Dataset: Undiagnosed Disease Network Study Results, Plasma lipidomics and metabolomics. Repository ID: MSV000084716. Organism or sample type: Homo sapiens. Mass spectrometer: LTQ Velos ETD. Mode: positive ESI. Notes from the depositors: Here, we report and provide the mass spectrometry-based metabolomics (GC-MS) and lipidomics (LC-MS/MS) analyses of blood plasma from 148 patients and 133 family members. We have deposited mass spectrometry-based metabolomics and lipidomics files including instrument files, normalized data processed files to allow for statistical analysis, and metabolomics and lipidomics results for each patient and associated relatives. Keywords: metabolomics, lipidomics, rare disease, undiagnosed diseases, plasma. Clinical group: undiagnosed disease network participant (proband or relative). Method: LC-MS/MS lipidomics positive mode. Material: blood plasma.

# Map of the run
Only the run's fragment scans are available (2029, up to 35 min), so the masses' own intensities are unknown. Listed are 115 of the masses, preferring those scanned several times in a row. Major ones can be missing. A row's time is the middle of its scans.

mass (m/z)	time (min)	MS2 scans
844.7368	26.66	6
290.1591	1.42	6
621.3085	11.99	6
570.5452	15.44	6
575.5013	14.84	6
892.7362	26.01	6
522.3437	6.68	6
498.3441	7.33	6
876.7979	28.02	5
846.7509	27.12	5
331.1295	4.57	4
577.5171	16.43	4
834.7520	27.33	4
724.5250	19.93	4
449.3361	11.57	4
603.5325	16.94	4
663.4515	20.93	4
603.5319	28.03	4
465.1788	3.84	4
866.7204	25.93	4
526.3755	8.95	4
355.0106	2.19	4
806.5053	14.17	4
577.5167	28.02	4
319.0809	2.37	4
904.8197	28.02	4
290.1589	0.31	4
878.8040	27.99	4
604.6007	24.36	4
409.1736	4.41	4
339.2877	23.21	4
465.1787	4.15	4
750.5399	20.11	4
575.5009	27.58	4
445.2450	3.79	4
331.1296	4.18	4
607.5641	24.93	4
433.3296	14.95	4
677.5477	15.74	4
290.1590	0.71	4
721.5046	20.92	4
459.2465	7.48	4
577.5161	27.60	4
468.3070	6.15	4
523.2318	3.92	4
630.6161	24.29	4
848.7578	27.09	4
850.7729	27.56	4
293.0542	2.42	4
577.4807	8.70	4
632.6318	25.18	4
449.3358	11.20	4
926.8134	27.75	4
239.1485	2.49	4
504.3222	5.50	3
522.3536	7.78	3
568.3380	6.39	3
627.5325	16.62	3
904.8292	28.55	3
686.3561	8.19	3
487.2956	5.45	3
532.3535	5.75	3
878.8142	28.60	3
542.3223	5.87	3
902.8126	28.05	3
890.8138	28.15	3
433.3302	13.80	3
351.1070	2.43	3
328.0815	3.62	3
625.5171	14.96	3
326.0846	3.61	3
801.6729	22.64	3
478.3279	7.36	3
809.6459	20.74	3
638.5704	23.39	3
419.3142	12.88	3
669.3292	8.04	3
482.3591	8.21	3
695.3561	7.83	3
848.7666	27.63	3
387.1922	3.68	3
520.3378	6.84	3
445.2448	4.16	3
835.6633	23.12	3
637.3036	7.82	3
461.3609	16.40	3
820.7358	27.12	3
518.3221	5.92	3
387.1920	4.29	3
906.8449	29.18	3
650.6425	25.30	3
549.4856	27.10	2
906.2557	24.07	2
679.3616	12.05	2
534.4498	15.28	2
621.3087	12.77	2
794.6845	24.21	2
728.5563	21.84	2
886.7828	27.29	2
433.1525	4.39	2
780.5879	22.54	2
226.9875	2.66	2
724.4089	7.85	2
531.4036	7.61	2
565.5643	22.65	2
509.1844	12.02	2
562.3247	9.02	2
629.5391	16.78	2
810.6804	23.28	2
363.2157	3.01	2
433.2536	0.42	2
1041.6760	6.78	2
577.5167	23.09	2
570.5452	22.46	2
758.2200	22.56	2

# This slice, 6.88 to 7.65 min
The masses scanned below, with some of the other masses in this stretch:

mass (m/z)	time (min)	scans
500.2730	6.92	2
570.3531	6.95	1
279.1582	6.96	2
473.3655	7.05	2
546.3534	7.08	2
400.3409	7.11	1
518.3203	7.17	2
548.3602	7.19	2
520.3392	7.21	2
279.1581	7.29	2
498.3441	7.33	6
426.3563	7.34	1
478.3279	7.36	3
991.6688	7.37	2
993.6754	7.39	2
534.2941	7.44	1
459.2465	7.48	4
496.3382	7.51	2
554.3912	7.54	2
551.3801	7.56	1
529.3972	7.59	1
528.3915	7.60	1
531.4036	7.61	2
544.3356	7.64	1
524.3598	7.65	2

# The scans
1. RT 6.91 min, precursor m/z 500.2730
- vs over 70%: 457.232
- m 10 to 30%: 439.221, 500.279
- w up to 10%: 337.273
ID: Tentatively the lipid LPE 18:2 (C23H44NO7P, [M+Na]+). Estimated probability 0.52.
Annotated peaks:
337.273 = C21H37O3+ loss of C2H7NNaO4P
439.221 = C21H37NaO6P+ loss of C2H7NO
457.232 = C21H39NaO7P+ loss of C2H5N
500.279 = C23H44NNaO7P+ precursor

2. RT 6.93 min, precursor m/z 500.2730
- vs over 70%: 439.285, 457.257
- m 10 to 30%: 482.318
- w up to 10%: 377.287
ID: Composition C23H44NNaO7P+; not identified further. This scan alone may not settle the call.

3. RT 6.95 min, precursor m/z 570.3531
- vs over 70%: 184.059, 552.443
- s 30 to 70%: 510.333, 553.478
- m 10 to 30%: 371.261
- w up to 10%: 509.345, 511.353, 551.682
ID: Tentative composition C30H53NO7P+. This scan alone may not settle the call. Some main peaks are unassigned, so the spectrum may be mixed.

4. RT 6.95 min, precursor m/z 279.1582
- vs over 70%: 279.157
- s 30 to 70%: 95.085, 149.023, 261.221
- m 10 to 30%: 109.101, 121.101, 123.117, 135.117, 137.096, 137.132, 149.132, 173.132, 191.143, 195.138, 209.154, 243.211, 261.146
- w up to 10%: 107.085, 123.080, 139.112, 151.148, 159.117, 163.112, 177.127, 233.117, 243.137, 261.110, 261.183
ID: C16H23O4+; most likely C16H22O4 as [M+H]+. No structure assigned. Estimated probability 0.94. Likely class: Benzene and substituted derivatives.
Annotated peaks:
95.085 = C7H11+ loss of C9H12O4
107.085 = C8H11+ loss of C8H12O4
109.101 = C8H13+ loss of C8H10O4
121.101 = C9H13+ loss of C7H10O4
123.080 = C8H11O+ loss of C8H12O3
123.117 = C9H15+ loss of C7H8O4
135.117 = C10H15+ loss of C6H8O4
137.096 = C9H13O+ loss of C7H10O3
137.132 = C10H17+ loss of C6H6O4
139.112 = C9H15O+ loss of C7H8O3
149.023 = C8H5O3+ loss of C8H18O
149.132 = C11H17+ loss of C5H6O4
151.148 = C11H19+ loss of C5H4O4
159.117 = C12H15+ loss of C4H8O4
163.112 = C11H15O+ loss of C5H8O3
173.132 = C13H17+ loss of C3H6O4
177.127 = C12H17O+ loss of C4H6O3
191.143 = C13H19O+ loss of C3H4O3
195.138 = C12H19O2+ loss of C4H4O2
209.154 = C13H21O2+ loss of C3H2O2
233.117 = C14H17O3+ loss of C2H6O
243.137 = C16H19O2+ loss of 2 H2O
279.157 = C16H23O4+ precursor

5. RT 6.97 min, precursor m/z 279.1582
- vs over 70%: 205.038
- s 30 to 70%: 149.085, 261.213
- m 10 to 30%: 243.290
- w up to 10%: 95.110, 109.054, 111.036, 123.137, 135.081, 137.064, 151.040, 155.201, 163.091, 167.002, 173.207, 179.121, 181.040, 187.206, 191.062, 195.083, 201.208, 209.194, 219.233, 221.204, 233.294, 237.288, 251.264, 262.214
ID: Composition C16H23O4+; not identified further. This scan alone may not settle the call. Some main peaks are unassigned, so the spectrum may be mixed.

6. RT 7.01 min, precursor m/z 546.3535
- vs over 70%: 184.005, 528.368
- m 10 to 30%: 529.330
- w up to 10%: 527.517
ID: Tentative composition C28H53NO7P+. This scan alone may not settle the call. Some main peaks are unassigned, so the spectrum may be mixed.

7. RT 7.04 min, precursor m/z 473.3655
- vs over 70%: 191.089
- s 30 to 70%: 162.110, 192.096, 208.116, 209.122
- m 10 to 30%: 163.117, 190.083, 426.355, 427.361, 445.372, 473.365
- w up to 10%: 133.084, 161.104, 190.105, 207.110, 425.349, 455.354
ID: Neutral losses: CO to 445.372, CH2O2 to 427.361.

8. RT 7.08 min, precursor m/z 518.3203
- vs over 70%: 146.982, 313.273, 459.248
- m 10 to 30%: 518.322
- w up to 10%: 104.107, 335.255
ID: Tentatively the lipid LPC 16:0 (C24H50NO7P, [M+Na]+). Estimated probability 0.64.
Annotated peaks:
146.982 = C2H5NaO4P+
313.273 = C19H37O3+
459.248 = C21H41NaO7P+ loss of C3H9N
518.322 = C24H50NNaO7P+ precursor

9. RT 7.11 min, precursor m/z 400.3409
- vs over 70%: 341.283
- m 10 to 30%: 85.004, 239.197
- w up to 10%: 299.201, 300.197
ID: Tentative composition C23H46NO4+. Some main peaks are unassigned, so the spectrum may be mixed.

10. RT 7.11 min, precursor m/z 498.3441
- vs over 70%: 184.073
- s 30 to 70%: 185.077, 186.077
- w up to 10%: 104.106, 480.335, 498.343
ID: Tentative composition C24H51NO7P+. What was isolated is the M+2 isotope of that ion. Estimated probability 0.80.

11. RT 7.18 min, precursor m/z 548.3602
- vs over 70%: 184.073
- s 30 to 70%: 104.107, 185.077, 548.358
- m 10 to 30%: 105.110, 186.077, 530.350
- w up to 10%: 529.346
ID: Neutral losses: H2O to 530.350. Low-mass fragments fit 104.107 C5H14NO+. Commonly read as 104.107 (choline), though other structures fit.

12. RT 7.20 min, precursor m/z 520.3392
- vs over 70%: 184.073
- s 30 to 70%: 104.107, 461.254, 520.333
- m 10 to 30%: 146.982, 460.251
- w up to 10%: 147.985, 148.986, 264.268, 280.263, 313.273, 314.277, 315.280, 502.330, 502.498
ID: Tentatively the lipid LPC 18:2 (C26H50NO7P, [M+H]+). Estimated probability 0.58.
Annotated peaks:
104.107 = C5H14NO+
184.073 = C5H15NO4P+
502.330 = C26H49NO6P+ loss of H2O
520.333 = C26H51NO7P+ precursor

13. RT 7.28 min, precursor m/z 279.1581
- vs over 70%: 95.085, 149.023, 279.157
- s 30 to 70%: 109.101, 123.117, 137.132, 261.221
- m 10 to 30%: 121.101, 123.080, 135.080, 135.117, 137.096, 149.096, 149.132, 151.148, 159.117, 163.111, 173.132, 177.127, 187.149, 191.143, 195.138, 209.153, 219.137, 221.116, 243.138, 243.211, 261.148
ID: C16H23O4+; most likely C16H22O4 as [M+H]+. No structure assigned. Estimated probability 0.94. Likely class: Benzene and substituted derivatives.
Annotated peaks:
95.085 = C7H11+ loss of C9H12O4
109.101 = C8H13+ loss of C8H10O4
121.101 = C9H13+ loss of C7H10O4
123.080 = C8H11O+ loss of C8H12O3
123.117 = C9H15+ loss of C7H8O4
135.080 = C9H11O+ loss of C7H12O3
135.117 = C10H15+ loss of C6H8O4
137.096 = C9H13O+ loss of C7H10O3
137.132 = C10H17+ loss of C6H6O4
149.023 = C8H5O3+ loss of C8H18O
149.096 = C10H13O+ loss of C6H10O3
149.132 = C11H17+ loss of C5H6O4
151.148 = C11H19+ loss of C5H4O4
159.117 = C12H15+ loss of C4H8O4
163.111 = C11H15O+ loss of C5H8O3
173.132 = C13H17+ loss of C3H6O4
177.127 = C12H17O+ loss of C4H6O3
187.149 = C14H19+ loss of C2H4O4
191.143 = C13H19O+ loss of C3H4O3
195.138 = C12H19O2+ loss of C4H4O2
209.153 = C13H21O2+ loss of C3H2O2
219.137 = C14H19O2+ loss of C2H4O2
243.138 = C16H19O2+ loss of 2 H2O
261.148 = C16H21O3+ loss of H2O
279.157 = C16H23O4+ precursor

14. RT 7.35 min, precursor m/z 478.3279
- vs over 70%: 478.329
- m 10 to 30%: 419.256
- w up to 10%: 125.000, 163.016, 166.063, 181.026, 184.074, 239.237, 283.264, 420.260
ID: Composition C24H49NO6P+; not identified further. Estimated probability 0.99. Likely class: Glycerophospholipids.
Annotated peaks:
125.000 = C2H6O4P+
163.016 = C5H8O4P+
181.026 = C5H10O5P+
184.074 = C5H15NO4P+
239.237 = C16H31O+
283.264 = C18H35O2+ loss of C6H14NO4P
419.256 = C21H40O6P+ loss of C3H9N
478.329 = C24H49NO6P+ precursor

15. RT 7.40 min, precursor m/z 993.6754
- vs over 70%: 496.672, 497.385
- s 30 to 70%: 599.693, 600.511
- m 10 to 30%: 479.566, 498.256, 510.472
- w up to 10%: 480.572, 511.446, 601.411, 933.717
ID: Composition C48H101N2O14P2+; not identified further. What was isolated is the M+2 isotope of that ion.

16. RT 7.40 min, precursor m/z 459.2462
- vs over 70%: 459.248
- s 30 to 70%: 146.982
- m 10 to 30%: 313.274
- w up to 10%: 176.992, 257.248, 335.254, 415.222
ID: [M+Na]+ of C21H41O7P; a weak lead is C=COP(=O)(O)OCC(O)COC(=O)CCCCCCCCCCCCCCC or something close to it. Estimated probability 0.51. Likely class: Glycerophospholipids.
Annotated peaks:
146.982 = C2H5NaO4P+
313.274 = C19H37O3+ loss of C2H4NaO4P
415.222 = C19H37NaO6P+ loss of C2H4O
459.248 = C21H41NaO7P+ precursor
Ranked candidates for C21H41O7P [M+Na]+:
C=COP(=O)(O)OCC(O)COC(=O)CCCCCCCCCCCCCCC (0.25)
CCCCCCCCCCCCCCCC(=O)OCC(O)COP1(=O)OCCO1 (in silico) (0.10)
none of these (0.65)

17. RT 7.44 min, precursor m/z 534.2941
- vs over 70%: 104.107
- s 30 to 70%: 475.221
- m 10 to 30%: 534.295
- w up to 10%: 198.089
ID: Tentatively the lipid LPC 16:0 (C24H50NO7P, [M+K]+). Estimated probability 0.51.
Annotated peaks:
104.107 = C5H14NO+
475.221 = C21H41KO7P+ loss of C3H9N
534.295 = C24H50KNO7P+ precursor

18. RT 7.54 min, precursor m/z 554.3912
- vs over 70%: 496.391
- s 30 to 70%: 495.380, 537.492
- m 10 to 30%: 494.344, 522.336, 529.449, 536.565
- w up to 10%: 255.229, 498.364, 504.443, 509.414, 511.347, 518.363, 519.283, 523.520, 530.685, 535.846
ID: Tentative composition C26H57N3O7P+. This scan alone may not settle the call.

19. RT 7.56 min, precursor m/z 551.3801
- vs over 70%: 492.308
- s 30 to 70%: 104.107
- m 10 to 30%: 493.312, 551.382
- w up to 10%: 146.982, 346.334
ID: Neutral losses: C3H9N to 492.308. Low-mass fragments fit 104.107 C5H14NO+. Commonly read as 104.107 (choline), though other structures fit.

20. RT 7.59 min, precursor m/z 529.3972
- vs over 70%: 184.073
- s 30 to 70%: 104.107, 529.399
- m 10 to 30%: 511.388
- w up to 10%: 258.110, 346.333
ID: Candidate ion formulas, none certain: C32H53N2O4+, score 0.88. The first would be C32H52N2O4 as [M+H]+. If C32H53N2O4+: assigned product ions: 511.388 C32H51N2O3+, 104.107 C5H14NO+. Neutral losses: H2O to 511.388.

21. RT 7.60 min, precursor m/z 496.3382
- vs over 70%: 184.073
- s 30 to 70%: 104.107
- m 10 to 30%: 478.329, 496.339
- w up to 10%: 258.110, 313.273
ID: Comes out with scan 17, and together they fit one molecule, C24H50NO7P, as [M+K]+ there and [M+H]+ here. Level 3: LPC 16:0 | C24H50NO7P | [M+H]+.
Annotated peaks:
104.107 = C5H14NO+
184.073 = C5H15NO4P+
478.329 = C24H49NO6P+ loss of H2O
496.339 = C24H51NO7P+ precursor

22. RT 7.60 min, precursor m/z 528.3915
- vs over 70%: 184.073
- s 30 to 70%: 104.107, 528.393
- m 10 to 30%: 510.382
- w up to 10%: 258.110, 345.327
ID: Neutral losses: H2O to 510.382. Low-mass fragments fit 104.107 C5H14NO+. Commonly read as 104.107 (choline), though other structures fit.

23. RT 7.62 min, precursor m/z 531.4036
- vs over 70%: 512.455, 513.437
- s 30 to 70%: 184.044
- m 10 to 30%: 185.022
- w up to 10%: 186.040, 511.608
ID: Tentative composition C33H55O5+. This scan alone may not settle the call. Some main peaks are unassigned, so the spectrum may be mixed.

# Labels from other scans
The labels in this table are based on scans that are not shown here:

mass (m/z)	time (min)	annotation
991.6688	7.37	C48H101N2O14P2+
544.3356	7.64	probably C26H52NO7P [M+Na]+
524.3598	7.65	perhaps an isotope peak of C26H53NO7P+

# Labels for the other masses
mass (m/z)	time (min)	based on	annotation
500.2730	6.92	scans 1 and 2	tentatively LPE 18:2, C23H44NO7P [M+Na]+
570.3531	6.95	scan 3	tentatively C30H53NO7P+ (the spectrum may be mixed)
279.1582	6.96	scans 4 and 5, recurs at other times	probably C16H22O4 [M+H]+ (perhaps background, or a peak's tail)
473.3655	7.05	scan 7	unassigned
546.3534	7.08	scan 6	tentatively C28H53NO7P+ (the spectrum may be mixed)
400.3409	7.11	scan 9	tentatively C23H46NO4+ (the spectrum may be mixed)
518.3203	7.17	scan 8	tentatively LPC 16:0, C24H50NO7P [M+Na]+
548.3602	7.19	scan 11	unassigned
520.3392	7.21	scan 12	tentatively LPC 18:2, C26H50NO7P [M+H]+
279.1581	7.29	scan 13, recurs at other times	probably C16H22O4 [M+H]+ (perhaps background, or a peak's tail)
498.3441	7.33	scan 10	perhaps an isotope peak of C24H51NO7P+
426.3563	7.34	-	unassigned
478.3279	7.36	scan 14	C24H49NO6P+
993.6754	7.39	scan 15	perhaps an isotope peak of C48H101N2O14P2+
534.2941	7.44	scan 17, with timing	probably [M+K]+ of the molecule that gives 496.3382 (LPC 16:0)
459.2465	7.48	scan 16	tentatively C=COP(=O)(O)OCC(O)COC(=O)CCCCCCCCCCCCCCC or an isomer, C21H41O7P [M+Na]+
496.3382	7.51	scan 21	LPC 16:0, C24H50NO7P [M+H]+
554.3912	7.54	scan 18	tentatively C26H57N3O7P+
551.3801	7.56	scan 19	unassigned
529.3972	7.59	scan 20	unassigned
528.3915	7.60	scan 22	unassigned
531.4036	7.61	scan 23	tentatively C33H55O5+ (the spectrum may be mixed)

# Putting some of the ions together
- At 7.51 min, 2 masses probably come from one molecule, LPC 16:0 (C24H50NO7P): 496.3382 [M+H]+ and 534.2941 [M+K]+.